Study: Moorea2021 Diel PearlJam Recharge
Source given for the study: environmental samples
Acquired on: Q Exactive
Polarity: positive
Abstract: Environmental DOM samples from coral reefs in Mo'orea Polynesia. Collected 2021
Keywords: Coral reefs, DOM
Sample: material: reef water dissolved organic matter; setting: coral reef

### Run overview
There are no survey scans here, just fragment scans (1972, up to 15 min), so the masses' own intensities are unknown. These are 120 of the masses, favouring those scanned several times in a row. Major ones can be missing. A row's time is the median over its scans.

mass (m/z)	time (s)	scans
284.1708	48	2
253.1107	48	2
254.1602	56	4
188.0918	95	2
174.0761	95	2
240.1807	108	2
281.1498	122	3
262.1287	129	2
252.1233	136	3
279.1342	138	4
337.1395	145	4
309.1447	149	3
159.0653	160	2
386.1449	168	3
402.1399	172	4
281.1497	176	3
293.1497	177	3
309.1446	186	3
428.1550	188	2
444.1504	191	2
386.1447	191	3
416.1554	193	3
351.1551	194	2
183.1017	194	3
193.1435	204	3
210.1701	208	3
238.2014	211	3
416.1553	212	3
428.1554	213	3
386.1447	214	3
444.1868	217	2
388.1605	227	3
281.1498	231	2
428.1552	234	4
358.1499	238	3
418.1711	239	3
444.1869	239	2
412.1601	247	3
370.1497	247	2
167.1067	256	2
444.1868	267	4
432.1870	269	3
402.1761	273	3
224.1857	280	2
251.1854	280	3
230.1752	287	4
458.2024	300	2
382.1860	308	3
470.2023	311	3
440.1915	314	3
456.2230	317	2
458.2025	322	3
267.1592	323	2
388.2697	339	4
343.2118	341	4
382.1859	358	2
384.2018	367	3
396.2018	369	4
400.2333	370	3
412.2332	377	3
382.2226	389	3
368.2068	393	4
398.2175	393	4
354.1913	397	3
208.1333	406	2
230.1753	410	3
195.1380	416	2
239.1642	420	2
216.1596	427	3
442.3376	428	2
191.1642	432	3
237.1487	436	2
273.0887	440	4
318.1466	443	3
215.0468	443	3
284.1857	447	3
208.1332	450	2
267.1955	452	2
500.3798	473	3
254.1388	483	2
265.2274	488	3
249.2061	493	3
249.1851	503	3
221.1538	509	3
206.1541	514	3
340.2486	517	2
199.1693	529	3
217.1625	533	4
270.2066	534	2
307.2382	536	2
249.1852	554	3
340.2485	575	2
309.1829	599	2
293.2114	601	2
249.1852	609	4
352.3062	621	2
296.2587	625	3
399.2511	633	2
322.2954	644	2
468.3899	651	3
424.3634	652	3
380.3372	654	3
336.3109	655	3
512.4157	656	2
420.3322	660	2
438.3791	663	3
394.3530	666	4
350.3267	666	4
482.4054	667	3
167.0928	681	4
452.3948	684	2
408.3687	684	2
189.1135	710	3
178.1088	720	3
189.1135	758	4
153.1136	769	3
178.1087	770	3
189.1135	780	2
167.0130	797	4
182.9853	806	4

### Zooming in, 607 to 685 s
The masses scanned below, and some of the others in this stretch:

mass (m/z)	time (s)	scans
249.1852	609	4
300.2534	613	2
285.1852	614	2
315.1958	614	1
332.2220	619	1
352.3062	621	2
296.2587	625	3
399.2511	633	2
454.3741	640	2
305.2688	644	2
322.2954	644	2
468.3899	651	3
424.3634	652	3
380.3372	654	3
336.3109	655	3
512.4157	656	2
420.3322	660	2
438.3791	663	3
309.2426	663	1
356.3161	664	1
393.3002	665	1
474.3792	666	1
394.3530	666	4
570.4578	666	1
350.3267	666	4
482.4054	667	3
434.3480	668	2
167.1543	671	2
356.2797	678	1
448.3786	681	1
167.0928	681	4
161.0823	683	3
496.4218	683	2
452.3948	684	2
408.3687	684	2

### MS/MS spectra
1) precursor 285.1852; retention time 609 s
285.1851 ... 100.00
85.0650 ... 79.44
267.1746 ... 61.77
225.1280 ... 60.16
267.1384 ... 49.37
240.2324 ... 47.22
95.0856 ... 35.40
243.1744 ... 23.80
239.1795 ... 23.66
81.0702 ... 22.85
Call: Fragment formulas: 267.1746 C19H23O+, 225.1280 C16H17O+, 95.0856 C7H11+, 85.0650 C5H9O+. The ion is C19H25O2+.

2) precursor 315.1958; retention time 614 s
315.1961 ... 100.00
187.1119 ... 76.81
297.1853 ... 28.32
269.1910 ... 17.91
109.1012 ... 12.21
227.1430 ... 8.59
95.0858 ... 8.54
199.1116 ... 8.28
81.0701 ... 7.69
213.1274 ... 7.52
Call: Peaks explained: 297.1853 C20H25O2+, 269.1910 C19H25O+, 227.1430 C16H19O+, 187.1119 C13H15O+, 109.1012 C8H13+, 95.0858 C7H11+. The ion is C20H27O3+.

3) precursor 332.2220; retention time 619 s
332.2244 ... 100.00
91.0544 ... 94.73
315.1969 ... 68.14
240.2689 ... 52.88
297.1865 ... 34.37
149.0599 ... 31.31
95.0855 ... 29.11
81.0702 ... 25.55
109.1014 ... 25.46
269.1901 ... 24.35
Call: Fragment formulas: 269.1901 C19H25O+, 149.0599 C9H9O2+, 109.1014 C8H13+, 95.0855 C7H11+, 91.0544 C7H7+, 81.0702 C6H9+. The ion is C20H30NO3+.

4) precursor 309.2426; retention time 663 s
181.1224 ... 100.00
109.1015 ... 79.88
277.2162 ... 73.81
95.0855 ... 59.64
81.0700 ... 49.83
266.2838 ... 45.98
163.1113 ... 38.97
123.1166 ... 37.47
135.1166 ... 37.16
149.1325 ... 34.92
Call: Assigned product ions: 181.1224 C11H17O2+, 109.1015 C8H13+. The ion is C19H33O3+.

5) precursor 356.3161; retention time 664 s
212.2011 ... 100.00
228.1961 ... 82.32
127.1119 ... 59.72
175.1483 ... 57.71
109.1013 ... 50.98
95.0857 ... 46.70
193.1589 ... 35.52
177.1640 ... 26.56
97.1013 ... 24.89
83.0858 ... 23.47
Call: Peaks explained: 228.1961 C13H26NO2+, 212.2011 C13H26NO+. The ion is C21H42NO3+.

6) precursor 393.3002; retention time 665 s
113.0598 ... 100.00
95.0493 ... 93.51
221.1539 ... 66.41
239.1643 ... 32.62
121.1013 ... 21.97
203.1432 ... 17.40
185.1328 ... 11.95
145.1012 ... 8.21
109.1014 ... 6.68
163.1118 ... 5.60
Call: Assigned product ions: 239.1643 C14H23O3+, 221.1539 C14H21O2+, 113.0598 C6H9O2+, 95.0493 C6H7O+. The ion is C24H41O4+.

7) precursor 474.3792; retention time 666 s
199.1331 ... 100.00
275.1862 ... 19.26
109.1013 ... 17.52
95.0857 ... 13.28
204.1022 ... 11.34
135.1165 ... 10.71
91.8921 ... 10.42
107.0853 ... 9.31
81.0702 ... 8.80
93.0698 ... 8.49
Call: Assigned ions: 275.1862 C14H27O5+, 199.1331 C11H19O3+. Ion formula probably C26H52NO6+.
Structure candidates for C26H48O6 [M+NH4]+, most likely first: CCC(C)(OCC(C)OC(=O)C(C)CC(C)CC=O)C(=O)C(C)OC(C)(CC)C(C)(C)C (0.11); oscr#35, CC1OC(OCCCCCCCCCCCCCCCCCC=CC(=O)O)C(O)CC1O (0.04); none of these (0.85)

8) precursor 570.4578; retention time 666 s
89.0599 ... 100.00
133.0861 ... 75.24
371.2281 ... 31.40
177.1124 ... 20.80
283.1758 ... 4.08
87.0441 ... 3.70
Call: Fragments: 133.0861 C6H13O3+, 89.0599 C4H9O2+. Likely formula C29H60O9 ([M+NH4]+, ion C29H64NO9+).
Structure candidates for C29H60O9 [M+NH4]+, most likely first: CCCCCCCCCCCC(C)OCCOCCOCCOCCOCCOCCOCCOCCO (0.26); CCCCCCCCCCCCCOCCOCCOCCOCCOCCOCCOCCOCCO (0.14); CCCCCCCCCCC(CC)OCCOCCOCCOCCOCCOCCOCCOCCO (in silico) (0.04); CCCCCCC(CCCCCC)OCCOCCOCCOCCOCCOCCOCCOCCO (in silico) (0.03); none of these (0.53)

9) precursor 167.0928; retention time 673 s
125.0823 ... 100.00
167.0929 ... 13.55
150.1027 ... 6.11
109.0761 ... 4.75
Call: Assigned product ions: 125.0823 C5H9N4+, 109.0761 C6H9N2+. Likely formula C7H10N4O ([M+H]+, ion C7H11N4O+).
Structure candidates for C7H10N4O [M+H]+, most likely first: CC(=O)Nc1nc(C)nc(C)n1 (in silico) (0.06); CC(=O)Nc1nnc(C)c(C)n1 (in silico) (0.05); N-[6-(methylamino)pyrimidin-4-yl]acetamide, CNc1cc(NC(C)=O)ncn1 (0.04); none of these (0.85)

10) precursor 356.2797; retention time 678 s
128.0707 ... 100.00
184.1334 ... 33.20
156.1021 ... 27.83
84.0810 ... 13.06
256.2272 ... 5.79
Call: Assigned ions: 256.2272 C15H30NO2+, 184.1334 C10H18NO2+, 156.1021 C8H14NO2+, 128.0707 C6H10NO2+, 84.0810 C5H10N+. The ion is C20H38NO4+.

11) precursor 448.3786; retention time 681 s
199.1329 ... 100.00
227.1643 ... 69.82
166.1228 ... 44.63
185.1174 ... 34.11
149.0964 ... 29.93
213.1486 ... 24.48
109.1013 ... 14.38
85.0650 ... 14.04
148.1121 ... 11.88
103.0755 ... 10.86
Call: Fragment formulas: 227.1643 C13H23O3+, 199.1329 C11H19O3+. The ion is C28H50NO3+.

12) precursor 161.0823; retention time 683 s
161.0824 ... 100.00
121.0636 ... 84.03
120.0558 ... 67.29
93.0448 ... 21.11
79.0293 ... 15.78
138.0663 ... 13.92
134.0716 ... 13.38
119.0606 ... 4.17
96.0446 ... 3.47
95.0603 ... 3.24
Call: Fragment formulas: 120.0558 C6H6N3+, 93.0448 C5H5N2+, 79.0293 C4H3N2+. The ion is C8H9N4+.

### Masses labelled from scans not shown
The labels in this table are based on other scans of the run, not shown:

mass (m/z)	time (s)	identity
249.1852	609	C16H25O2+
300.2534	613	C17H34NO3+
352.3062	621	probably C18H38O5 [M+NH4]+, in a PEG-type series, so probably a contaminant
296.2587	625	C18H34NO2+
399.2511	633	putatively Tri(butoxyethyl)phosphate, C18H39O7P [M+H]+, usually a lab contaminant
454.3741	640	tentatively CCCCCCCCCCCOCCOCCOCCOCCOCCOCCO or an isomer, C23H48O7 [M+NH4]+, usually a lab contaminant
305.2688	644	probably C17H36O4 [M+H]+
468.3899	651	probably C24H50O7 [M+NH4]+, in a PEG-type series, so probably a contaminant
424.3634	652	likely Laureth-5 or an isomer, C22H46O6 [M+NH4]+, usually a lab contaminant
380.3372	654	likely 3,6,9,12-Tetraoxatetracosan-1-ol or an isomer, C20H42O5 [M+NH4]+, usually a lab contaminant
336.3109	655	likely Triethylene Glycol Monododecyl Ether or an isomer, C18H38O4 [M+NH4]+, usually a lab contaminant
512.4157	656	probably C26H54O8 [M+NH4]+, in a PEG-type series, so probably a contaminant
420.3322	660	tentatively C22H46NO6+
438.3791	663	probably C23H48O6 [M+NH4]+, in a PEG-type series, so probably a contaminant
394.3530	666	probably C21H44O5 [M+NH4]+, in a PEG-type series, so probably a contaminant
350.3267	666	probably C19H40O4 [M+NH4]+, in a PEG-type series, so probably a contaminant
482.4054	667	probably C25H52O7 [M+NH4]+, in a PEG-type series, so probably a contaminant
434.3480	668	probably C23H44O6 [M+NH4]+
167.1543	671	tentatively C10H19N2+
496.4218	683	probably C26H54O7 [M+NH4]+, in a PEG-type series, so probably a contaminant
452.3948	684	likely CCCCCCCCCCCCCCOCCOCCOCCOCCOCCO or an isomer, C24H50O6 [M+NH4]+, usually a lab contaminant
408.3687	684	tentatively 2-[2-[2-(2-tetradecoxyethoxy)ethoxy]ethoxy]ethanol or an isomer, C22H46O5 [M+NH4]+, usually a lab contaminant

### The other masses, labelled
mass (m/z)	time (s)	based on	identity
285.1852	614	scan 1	C19H25O2+
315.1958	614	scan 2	C20H27O3+
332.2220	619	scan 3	C20H30NO3+
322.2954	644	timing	probably [M+NH4]+ of the molecule that gives 305.2688 (C17H36O4)
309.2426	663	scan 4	C19H33O3+
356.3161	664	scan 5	C21H42NO3+
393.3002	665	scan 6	C24H41O4+
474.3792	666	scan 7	tentatively C26H52NO6+
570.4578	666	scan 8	probably C29H60O9 [M+NH4]+, in a PEG-type series, so probably a contaminant
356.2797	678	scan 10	C20H38NO4+
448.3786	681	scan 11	C28H50NO3+
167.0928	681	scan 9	probably C7H10N4O [M+H]+
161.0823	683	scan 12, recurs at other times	C8H9N4+ (perhaps background, or a peak's tail)

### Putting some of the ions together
- At 644 s, 2 masses probably come from one molecule, C17H36O4: 305.2688 [M+H]+ and 322.2954 [M+NH4]+.